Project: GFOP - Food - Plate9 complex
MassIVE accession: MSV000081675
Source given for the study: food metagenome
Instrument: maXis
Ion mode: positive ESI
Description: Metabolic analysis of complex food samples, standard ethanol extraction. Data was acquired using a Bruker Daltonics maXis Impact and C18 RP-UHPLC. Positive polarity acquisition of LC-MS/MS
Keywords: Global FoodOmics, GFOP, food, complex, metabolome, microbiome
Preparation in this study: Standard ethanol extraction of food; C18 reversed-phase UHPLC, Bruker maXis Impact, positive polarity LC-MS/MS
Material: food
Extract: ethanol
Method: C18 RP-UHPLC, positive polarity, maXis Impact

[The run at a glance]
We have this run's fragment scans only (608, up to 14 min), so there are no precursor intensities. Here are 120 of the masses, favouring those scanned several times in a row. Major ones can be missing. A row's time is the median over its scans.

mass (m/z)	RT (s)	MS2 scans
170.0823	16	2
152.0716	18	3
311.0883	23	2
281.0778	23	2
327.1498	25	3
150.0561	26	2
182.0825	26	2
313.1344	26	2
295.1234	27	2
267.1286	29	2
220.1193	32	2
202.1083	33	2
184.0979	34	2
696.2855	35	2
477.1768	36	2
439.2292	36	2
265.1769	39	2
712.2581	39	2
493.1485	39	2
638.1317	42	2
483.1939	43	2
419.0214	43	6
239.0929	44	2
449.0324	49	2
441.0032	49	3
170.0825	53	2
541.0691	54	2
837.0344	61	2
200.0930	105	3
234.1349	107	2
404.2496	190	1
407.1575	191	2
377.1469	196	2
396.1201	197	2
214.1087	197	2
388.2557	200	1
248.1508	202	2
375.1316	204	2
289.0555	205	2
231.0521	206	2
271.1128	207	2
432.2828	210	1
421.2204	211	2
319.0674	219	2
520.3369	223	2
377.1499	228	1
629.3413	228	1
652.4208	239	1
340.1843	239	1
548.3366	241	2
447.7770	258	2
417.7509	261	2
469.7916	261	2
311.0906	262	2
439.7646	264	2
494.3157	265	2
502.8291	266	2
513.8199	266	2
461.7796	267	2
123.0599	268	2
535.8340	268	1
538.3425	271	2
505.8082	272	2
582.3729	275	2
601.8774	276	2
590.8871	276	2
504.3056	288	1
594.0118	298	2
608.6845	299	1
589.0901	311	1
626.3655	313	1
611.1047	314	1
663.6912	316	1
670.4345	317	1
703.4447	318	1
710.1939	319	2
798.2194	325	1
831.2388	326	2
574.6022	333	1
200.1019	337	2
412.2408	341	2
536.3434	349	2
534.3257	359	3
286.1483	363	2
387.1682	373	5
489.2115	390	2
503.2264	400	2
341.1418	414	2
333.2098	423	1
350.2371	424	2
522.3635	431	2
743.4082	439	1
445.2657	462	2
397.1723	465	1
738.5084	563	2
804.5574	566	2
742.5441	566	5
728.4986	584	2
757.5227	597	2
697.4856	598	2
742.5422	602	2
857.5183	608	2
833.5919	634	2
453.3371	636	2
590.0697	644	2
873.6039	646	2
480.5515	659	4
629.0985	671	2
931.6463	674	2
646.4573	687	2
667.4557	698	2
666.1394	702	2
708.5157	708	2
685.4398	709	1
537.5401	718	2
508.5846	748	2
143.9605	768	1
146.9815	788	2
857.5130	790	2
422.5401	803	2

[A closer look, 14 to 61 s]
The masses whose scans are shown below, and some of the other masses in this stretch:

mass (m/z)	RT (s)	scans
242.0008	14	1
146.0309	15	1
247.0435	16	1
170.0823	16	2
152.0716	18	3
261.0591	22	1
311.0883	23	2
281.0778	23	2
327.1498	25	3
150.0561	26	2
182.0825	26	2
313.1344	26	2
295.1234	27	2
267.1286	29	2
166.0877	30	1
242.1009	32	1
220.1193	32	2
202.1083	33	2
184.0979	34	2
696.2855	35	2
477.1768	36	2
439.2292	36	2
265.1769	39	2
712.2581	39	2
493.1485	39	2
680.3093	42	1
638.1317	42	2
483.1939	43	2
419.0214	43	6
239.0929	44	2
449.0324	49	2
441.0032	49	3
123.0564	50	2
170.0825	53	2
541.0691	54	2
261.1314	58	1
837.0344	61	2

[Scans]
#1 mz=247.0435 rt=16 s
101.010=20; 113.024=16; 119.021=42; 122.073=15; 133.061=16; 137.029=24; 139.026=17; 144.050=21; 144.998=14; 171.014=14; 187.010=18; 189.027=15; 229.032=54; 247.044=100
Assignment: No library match. No confident formula. Small ions: 113.024 C5H5O3+.

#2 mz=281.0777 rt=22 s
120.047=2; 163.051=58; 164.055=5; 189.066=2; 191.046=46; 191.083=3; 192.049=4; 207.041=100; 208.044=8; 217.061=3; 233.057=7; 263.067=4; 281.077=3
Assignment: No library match. Formula candidates: C12H13N2O6+ 0.70. If right, neutral C12H12N2O6, [M+H]+. If C12H13N2O6+: fragments: 233.057 C11H9N2O4+, 207.041 C9H7N2O4+, 191.046 C9H7N2O3+, 163.051 C8H7N2O2+.

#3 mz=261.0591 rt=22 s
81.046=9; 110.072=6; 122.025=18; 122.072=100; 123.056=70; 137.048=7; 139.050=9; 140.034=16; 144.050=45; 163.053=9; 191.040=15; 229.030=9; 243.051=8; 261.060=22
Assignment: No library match. Formula candidates: C9H14ClN4OS+ 0.15. Small ions: 122.072 C6H8N3+, 81.046 C4H5N2+.

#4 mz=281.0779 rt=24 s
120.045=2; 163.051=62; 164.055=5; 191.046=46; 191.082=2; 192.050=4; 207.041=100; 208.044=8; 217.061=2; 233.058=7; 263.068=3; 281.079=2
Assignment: Formula C12H12N2O6 ([M+H]+), rings plus double bonds: 8. No structure assigned.
Peak assignments:
- m/z 163.051 C8H7N2O2+
- m/z 191.046 C9H7N2O3+ (C3H6O3 lost)
- m/z 207.041 C9H7N2O4+ (C3H6O2 lost)
- m/z 233.058 C11H9N2O4+ (CH4O2 lost)
- m/z 281.079 C12H13N2O6+ precursor

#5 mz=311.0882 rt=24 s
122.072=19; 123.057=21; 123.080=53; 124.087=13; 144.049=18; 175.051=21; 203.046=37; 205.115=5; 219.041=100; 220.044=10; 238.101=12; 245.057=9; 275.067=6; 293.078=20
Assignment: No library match. No confident formula. Losses from the precursor: H2O to 293.078. Small ions: 124.087 C6H10N3+, 122.072 C6H8N3+.

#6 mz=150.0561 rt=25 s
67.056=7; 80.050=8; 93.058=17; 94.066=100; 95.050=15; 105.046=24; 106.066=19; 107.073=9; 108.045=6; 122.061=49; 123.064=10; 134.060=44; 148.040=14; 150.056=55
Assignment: The ion is C8H8NO2+. Possibly formed in the source. Confidence 0.98.
Peak assignments:
- m/z 67.056 C5H7+ (C3HNO2 lost)
- m/z 80.050 C5H6N+ (C3H2O2 lost)
- m/z 93.058 C6H7N+•
- m/z 94.066 C6H8N+ (C2O2 lost)
- m/z 95.050 C6H7O+ (C2HNO lost)
- m/z 106.066 C7H8N+ (CO2 lost)
- m/z 108.045 C6H6NO+ (C2H2O lost)
- m/z 122.061 C7H8NO+ (CO lost)
- m/z 150.056 C8H8NO2+ precursor

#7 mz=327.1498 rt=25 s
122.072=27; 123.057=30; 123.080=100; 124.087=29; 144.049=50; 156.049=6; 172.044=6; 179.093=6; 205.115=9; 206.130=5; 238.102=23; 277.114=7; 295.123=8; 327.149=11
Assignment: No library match. No confident formula. Small ions: 122.072 C6H8N3+.

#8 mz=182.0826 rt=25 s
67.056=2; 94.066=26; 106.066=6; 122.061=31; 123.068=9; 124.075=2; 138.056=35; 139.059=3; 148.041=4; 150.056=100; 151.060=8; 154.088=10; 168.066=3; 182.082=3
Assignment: Likely formula C9H11NO3 ([M+H]+, ion C9H12NO3+). Confidence 0.94.
Peak assignments:
- m/z 94.066 C6H8N+ (C3H4O3 lost)
- m/z 106.066 C7H8N+ (C2H4O3 lost)
- m/z 122.061 C7H8NO+ (C2H4O2 lost)
- m/z 138.056 C7H8NO2+ (C2H4O lost)
- m/z 148.041 C8H6NO2+
- m/z 150.056 C8H8NO2+ (CH4O lost)
- m/z 154.088 C8H12NO2+ (CO lost)
- m/z 182.082 C9H12NO3+ precursor
Structure candidates for C9H11NO3 [M+H]+, most likely first:
- 3-hydroxy-5-(methoxymethyl)-2-methylpyridine-4-carbaldehyde, COCc1cnc(C)c(O)c1C=O, p=0.12
- 1-methoxy-6-methyl-1,3-dihydrofuro[3,4-c]pyridin-7-ol, COC1OCc2cnc(C)c(O)c21, p=0.07
- other, p=0.81

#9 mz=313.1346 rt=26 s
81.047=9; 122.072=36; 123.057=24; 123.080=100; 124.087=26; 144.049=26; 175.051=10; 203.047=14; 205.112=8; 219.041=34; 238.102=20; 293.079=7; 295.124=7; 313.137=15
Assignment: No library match. No confident formula. Losses from the precursor: C2H5NO2 to 238.102. Small ions: 124.087 C6H10N3+, 122.072 C6H8N3+.

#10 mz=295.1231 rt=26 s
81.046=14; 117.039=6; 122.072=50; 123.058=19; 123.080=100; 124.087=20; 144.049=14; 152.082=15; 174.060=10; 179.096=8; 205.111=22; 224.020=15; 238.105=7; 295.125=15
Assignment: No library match. No confident formula. Small ions: 122.072 C6H8N3+, 81.046 C4H5N2+.

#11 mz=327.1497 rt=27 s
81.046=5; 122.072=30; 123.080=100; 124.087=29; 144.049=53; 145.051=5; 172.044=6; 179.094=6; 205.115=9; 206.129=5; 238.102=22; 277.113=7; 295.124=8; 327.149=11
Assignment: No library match. No confident formula. Small ions: 122.072 C6H8N3+, 81.046 C4H5N2+.

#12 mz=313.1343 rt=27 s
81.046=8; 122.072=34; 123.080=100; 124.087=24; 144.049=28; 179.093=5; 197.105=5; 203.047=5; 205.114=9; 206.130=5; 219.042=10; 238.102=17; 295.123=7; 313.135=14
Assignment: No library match. Formula candidates: C13H21N4O3S+ 0.08. Losses from the precursor: C2H5NO2 to 238.102. Small ions: 122.072 C6H8N3+, 81.046 C4H5N2+.

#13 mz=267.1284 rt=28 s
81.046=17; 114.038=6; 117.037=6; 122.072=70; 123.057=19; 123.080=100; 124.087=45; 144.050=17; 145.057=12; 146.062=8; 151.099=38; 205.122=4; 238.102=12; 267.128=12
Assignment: Ion formula probably C12H19N4OS+. This scan alone may not settle the call. Confidence 0.81.
Peak assignments:
- m/z 81.046 C4H5N2+
- m/z 114.038 C5H8NS+
- m/z 117.037 C5H9OS+
- m/z 122.072 C6H8N3+
- m/z 123.080 C6H9N3+•
- m/z 124.087 C6H10N3+
- m/z 144.050 C6H10NOS+
- m/z 145.057 C4H9N4S+
- m/z 146.062 C9H8NO+
- m/z 151.099 C7H11N4+
- m/z 267.128 C12H19N4OS+ precursor

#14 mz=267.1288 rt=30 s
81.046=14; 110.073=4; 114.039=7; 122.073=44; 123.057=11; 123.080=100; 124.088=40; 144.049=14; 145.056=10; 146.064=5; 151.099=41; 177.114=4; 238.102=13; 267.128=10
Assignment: Ion formula probably C12H19N4OS+. Confidence 0.83.
Peak assignments:
- m/z 81.046 C4H5N2+
- m/z 110.073 C5H8N3+
- m/z 122.073 C6H8N3+
- m/z 123.057 C6H7N2O+
- m/z 123.080 C6H9N3+•
- m/z 124.088 C6H10N3+
- m/z 144.049 C6H10NOS+
- m/z 145.056 C4H9N4S+
- m/z 146.064 C6H12NOS+
- m/z 151.099 C7H11N4+
- m/z 238.102 C11H16N3OS+ (CH3N lost)
- m/z 267.128 C12H19N4OS+ precursor

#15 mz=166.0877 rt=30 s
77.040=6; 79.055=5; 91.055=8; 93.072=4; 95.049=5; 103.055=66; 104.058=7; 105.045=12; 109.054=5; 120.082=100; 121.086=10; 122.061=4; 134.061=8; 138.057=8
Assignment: [M+H]+ of C9H11NO2, probably Phenylalanine, NC(Cc1ccccc1)C(=O)O. Confidence 0.88.
Peak assignments:
- m/z 77.040 C6H5+ phenyl
- m/z 79.055 C6H7+ (*c1ccccc1)
- m/z 91.055 C7H7+ benzyl/tropylium
- m/z 95.049 C6H7O+ (C3H5NO lost)
- m/z 103.055 C8H7+ (CH5NO2 lost)
- m/z 120.082 C8H10N+ phenylalanine immonium
- m/z 134.061 C8H8NO+ (CH4O lost)
- m/z 138.057 C7H8NO2+ (C2H4 lost)
Structure candidates for C9H11NO2 [M+H]+, most likely first:
- Phenylalanine, NC(Cc1ccccc1)C(=O)O, p=0.88
- other, p=0.12

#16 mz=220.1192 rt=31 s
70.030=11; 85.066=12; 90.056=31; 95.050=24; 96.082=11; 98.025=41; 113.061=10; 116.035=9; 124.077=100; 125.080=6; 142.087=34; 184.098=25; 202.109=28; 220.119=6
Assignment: Formula C9H17NO5, ion [M+H]+. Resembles pantothenic acid (CC(C)(CO)C(O)C(=O)NCCC(=O)O) but not peak for peak; possibly an isomer.
Peak assignments:
- m/z 85.066 C5H9O+
- m/z 90.056 C3H8NO2+
- m/z 95.050 C6H7O+
- m/z 96.082 C6H10N+
- m/z 98.025 C4H4NO2+
- m/z 113.061 C6H9O2+
- m/z 116.035 C4H6NO3+
- m/z 124.077 C7H10NO+
- m/z 142.087 C7H12NO2+ (C2H6O3 lost)
- m/z 184.098 C9H14NO3+ (2 H2O lost)
- m/z 202.109 C9H16NO4+ (H2O lost)
- m/z 220.119 C9H18NO5+ precursor

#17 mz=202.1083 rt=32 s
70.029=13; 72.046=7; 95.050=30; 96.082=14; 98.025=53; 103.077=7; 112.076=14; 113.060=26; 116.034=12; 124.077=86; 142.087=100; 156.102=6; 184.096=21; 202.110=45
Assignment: Comes out with scan 16, and together they fit one molecule, C9H17NO5, as [M+H]+ there and [M+H-H2O]+ here. That would make the ion C9H16NO4+.
Peak assignments:
- m/z 70.029 C3H4NO+
- m/z 95.050 C6H7O+
- m/z 96.082 C6H10N+
- m/z 98.025 C4H4NO2+
- m/z 103.077 C5H11O2+ (C4H5NO2 lost)
- m/z 112.076 C6H10NO+ (C3H6O3 lost)
- m/z 124.077 C7H10NO+ (C2H6O3 lost)
- m/z 142.087 C7H12NO2+ (C2H4O2 lost)
- m/z 202.110 C9H16NO4+ precursor

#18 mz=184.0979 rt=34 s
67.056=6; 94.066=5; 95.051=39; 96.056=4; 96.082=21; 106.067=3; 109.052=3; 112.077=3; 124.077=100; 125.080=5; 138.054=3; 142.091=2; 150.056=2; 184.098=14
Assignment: Comes out with scan 16, and together they fit one molecule, C9H17NO5, as [M+H]+ there and [M+H-2H2O]+ here. The ion is then C9H14NO3+.
Peak assignments:
- m/z 94.066 C6H8N+ (C3H6O3 lost)
- m/z 95.051 C6H7O+ (C3H7NO2 lost)
- m/z 96.082 C6H10N+ (C3H4O3 lost)
- m/z 124.077 C7H10NO+ (C2H4O2 lost)
- m/z 184.098 C9H14NO3+ precursor

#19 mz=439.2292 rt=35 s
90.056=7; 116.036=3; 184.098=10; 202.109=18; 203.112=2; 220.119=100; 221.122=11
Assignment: The ion at 220.119 would be the monomer if this is a proton-bound dimer. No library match. Formula candidates: C22H35N2O5S+ 0.38. Small ions: 90.056 C3H8NO2+.

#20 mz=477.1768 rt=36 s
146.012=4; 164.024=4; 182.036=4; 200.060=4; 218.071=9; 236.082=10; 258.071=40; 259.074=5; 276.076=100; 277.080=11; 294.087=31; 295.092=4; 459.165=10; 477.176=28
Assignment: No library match. No confident formula.

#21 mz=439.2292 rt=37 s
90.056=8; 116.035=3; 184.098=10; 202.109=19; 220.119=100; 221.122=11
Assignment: The ion at 220.119 would be the monomer if this is a proton-bound dimer. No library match. Formula candidates: C22H35N2O5S+ 0.37. Small ions: 90.056 C3H8NO2+.

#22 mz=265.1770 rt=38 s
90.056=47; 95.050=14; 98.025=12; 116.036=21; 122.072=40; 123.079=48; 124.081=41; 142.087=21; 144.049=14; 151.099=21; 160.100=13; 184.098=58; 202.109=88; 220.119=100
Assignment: Likely formula C11H21NO5 ([M+NH4]+, ion C11H25N2O5+). Confidence 0.80.
Peak assignments:
- m/z 90.056 C3H8NO2+
- m/z 95.050 C6H7O+
- m/z 98.025 C4H4NO2+
- m/z 116.036 C4H6NO3+
- m/z 142.087 C7H12NO2+
- m/z 160.100 C10H12N2+•
- m/z 184.098 C9H14NO3+
- m/z 202.109 C9H16NO4+
- m/z 220.119 C9H18NO5+ (C2H7N lost)
Structure candidates for C11H21NO5 [M+NH4]+, most likely first:
- CCOC(=O)CCNC(=O)C(O)C(C)(C)CO, p=0.17
- CCOCC(C)(C)C(O)C(=O)NCCC(=O)O, p=0.04
- other, p=0.79

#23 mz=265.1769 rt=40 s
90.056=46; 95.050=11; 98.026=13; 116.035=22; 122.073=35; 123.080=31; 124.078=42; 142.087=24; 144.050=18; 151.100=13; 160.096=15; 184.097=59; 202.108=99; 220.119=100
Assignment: Likely formula C11H21NO5 ([M+NH4]+, ion C11H25N2O5+). Confidence 0.81.
Peak assignments:
- m/z 90.056 C3H8NO2+
- m/z 95.050 C6H7O+
- m/z 116.035 C4H6NO3+
- m/z 124.078 C7H10NO+
- m/z 142.087 C7H12NO2+
- m/z 151.100 C9H13NO+•
- m/z 202.108 C9H16NO4+
- m/z 220.119 C9H18NO5+ (C2H7N lost)
Structure candidates for C11H21NO5 [M+NH4]+, most likely first:
- CCOC(=O)CCNC(=O)C(O)C(C)(C)CO, p=0.17
- CCOCC(C)(C)C(O)C(=O)NCCC(=O)O, p=0.04
- other, p=0.79

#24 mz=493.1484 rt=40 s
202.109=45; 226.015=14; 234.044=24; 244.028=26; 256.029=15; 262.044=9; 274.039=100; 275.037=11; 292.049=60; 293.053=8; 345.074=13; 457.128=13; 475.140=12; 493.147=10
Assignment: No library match. Formula candidates: C22H25N2O11+ 0.71. If right, neutral C22H24N2O11, [M+H]+. If C22H25N2O11+: fragments: 475.140 C22H23N2O10+, 457.128 C22H21N2O9+, 345.074 C16H13N2O7+, 292.049 C13H10NO7+, 275.037 C5H11N2O11+, 274.039 C13H8NO6+, 202.109 C9H16NO4+. Losses from the precursor: H2O to 475.140, 2 H2O to 457.128.

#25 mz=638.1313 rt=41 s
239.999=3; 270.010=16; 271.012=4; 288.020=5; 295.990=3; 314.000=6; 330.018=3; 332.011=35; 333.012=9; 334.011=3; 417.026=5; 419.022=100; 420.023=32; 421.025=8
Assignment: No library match. Formula candidates: C27H29NO15P+ 0.10.

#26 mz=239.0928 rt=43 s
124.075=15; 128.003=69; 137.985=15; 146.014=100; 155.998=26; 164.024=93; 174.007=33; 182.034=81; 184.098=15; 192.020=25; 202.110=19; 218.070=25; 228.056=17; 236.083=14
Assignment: Likely calcium adduct ion: CaC6H19N2O5+. Confidence 0.64.

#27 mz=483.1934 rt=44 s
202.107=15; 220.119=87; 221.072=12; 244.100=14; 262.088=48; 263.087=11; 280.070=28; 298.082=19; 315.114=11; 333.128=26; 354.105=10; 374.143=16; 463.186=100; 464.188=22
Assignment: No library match. No confident formula. Losses from the precursor: HF to 463.186.

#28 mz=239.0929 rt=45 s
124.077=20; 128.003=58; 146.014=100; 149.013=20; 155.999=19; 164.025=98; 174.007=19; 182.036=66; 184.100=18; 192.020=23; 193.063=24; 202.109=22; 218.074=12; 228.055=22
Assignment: Likely calcium adduct ion: CaC6H19N2O5+. Confidence 0.64.

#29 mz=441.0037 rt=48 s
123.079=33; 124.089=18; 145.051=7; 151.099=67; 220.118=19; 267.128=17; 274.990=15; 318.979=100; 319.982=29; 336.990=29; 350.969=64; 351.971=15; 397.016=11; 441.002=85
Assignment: Reads as inorganic or metal-containing ion. This scan alone may not settle the call. Confidence 0.78.

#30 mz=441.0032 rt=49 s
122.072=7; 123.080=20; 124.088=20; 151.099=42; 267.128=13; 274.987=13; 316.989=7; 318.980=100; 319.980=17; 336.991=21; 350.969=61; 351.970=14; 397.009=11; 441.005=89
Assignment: Reads as inorganic or metal-containing ion. Confidence 0.80.

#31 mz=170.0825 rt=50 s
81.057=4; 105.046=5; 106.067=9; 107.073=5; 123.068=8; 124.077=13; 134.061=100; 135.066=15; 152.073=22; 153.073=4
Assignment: Neutral formula C8H11NO3 ([M+H]+); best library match pyridoxine, SMILES Cc1ncc(CO)c(CO)c1O.
Peak assignments:
- m/z 124.077 C7H10NO+ (CH2O2 lost)
- m/z 134.061 C8H8NO+ (2 H2O lost)
- m/z 152.073 C8H10NO2+ (H2O lost)

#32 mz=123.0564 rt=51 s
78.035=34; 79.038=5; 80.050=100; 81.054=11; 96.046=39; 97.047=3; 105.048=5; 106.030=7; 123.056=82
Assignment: C6H6N2O, seen as [M+H]+; assigned to Nicotinamide, NC(=O)c1cccnc1. Confidence 0.91. Likely class: Pyridines and derivatives.
Peak assignments:
- m/z 78.035 C5H4N+ (CH3NO lost)
- m/z 80.050 C5H6N+ (HNCO lost)
- m/z 96.046 C5H6NO+ (HCN lost)
- m/z 106.030 C6H4NO+ (NH3 lost)
- m/z 123.056 C6H7N2O+ precursor
Structure candidates for C6H6N2O [M+H]+, most likely first:
- Nicotinamide, NC(=O)c1cccnc1, p=0.91
- other, p=0.09

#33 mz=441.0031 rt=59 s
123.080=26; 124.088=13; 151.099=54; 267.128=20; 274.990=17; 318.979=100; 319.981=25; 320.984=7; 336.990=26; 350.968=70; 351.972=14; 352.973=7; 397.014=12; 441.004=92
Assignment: Reads as inorganic or metal-containing ion. Confidence 0.80.

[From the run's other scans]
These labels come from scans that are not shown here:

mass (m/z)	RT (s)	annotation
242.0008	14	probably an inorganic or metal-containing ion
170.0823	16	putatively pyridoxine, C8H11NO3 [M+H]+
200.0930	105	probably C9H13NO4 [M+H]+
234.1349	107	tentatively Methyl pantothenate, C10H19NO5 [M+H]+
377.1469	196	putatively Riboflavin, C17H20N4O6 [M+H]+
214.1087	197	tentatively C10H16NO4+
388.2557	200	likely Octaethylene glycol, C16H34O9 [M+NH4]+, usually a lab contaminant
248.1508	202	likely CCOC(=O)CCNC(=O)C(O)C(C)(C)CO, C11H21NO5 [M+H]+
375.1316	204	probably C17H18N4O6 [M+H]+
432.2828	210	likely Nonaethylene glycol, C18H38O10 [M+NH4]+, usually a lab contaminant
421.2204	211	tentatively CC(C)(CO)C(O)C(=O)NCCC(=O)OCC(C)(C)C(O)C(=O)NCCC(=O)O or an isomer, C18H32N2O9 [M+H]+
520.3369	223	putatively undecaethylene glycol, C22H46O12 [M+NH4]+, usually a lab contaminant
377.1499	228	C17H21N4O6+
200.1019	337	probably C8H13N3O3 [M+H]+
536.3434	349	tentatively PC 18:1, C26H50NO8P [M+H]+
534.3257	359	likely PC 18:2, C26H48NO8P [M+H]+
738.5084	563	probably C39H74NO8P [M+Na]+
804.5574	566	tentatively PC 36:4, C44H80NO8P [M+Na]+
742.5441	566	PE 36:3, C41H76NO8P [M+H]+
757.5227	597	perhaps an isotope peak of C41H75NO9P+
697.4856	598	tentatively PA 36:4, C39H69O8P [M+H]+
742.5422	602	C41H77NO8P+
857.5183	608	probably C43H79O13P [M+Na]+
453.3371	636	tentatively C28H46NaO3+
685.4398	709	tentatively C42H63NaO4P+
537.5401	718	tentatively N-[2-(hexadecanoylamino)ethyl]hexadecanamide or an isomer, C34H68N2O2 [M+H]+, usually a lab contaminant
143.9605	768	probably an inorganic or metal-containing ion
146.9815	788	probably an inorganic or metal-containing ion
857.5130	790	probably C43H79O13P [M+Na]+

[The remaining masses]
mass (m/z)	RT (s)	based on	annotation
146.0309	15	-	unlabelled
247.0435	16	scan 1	unlabelled
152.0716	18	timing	probably [M+H-H2O]+ of the molecule that gives 170.0823 (putatively pyridoxine)
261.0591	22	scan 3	unlabelled
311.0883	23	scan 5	unlabelled
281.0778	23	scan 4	probably C12H12N2O6 [M+H]+
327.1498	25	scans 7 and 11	unlabelled
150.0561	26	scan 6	probably C8H8NO2+
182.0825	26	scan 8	probably C9H11NO3 [M+H]+
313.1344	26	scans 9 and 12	unlabelled
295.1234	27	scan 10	unlabelled
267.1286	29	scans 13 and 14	tentatively C12H19N4OS+
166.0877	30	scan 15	likely Phenylalanine, C9H11NO2 [M+H]+
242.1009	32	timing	probably [M+Na]+ of the molecule that gives 220.1193 (tentatively pantothenic acid or an isomer)
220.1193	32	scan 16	tentatively pantothenic acid or an isomer, C9H17NO5 [M+H]+
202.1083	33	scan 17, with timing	probably [M+H-H2O]+ of the molecule that gives 220.1193 (tentatively pantothenic acid or an isomer)
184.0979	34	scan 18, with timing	probably [M+H-2H2O]+ of the molecule that gives 220.1193 (tentatively pantothenic acid or an isomer)
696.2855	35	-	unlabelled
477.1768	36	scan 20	unlabelled
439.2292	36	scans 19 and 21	unlabelled
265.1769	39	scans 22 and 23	probably C11H21NO5 [M+NH4]+
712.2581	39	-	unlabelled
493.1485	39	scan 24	unlabelled
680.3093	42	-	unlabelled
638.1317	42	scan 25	unlabelled
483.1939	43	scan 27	unlabelled
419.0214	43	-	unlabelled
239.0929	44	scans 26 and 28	probably a calcium adduct ion
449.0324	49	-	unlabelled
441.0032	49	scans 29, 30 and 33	probably an inorganic or metal-containing ion
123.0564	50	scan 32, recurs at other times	Nicotinamide, C6H6N2O [M+H]+ (perhaps background, or a peak's tail)
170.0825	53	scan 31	putatively pyridoxine, C8H11NO3 [M+H]+
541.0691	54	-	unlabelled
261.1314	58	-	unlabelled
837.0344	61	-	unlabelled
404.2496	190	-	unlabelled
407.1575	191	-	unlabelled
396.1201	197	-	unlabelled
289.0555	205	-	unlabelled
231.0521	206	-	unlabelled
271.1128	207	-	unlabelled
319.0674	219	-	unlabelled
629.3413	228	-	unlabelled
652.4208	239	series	likely an ethoxylated polymer, one of a series with steps of C2H4O
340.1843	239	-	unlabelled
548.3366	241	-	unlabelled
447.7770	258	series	likely an ethoxylated polymer, one of a series with steps of C2H4O
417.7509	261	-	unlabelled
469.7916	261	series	likely an ethoxylated polymer, one of a series with steps of C2H4O
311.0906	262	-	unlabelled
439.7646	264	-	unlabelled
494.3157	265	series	likely an ethoxylated polymer, one of a series with steps of C2H4O
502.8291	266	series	likely an ethoxylated polymer, one of a series with steps of C2H4O
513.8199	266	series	likely an ethoxylated polymer, one of a series with steps of C2H4O
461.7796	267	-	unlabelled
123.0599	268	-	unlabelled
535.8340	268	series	likely an ethoxylated polymer, one of a series with steps of C2H4O
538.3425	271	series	likely an ethoxylated polymer, one of a series with steps of C2H4O
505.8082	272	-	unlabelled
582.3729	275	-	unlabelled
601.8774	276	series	likely an ethoxylated polymer, one of a series with steps of C2H4O
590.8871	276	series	likely an ethoxylated polymer, one of a series with steps of C2H4O
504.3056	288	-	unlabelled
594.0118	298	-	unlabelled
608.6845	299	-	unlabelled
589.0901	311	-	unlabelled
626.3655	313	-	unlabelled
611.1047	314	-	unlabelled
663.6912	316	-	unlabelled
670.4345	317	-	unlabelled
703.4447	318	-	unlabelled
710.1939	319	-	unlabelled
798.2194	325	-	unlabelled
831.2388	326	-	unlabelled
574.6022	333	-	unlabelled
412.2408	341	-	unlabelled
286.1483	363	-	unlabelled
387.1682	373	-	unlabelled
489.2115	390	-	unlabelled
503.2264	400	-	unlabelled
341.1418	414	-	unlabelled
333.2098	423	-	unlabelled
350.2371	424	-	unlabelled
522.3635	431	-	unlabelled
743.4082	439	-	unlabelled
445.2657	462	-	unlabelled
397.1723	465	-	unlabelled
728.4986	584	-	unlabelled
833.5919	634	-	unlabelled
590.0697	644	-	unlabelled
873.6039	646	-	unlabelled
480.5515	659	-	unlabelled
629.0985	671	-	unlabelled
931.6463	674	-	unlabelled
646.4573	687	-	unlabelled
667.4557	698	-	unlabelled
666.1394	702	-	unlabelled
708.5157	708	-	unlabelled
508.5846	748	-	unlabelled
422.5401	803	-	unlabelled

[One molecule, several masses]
- At 16 s, 2 masses probably come from one molecule, putatively pyridoxine (C8H11NO3): 170.0823 [M+H]+ and 152.0716 [M+H-H2O]+.
- At 32 s, 4 masses probably come from one molecule, tentatively pantothenic acid or an isomer (C9H17NO5): 220.1193 [M+H]+, 242.1009 [M+Na]+, 202.1083 [M+H-H2O]+ and 184.0979 [M+H-2H2O]+.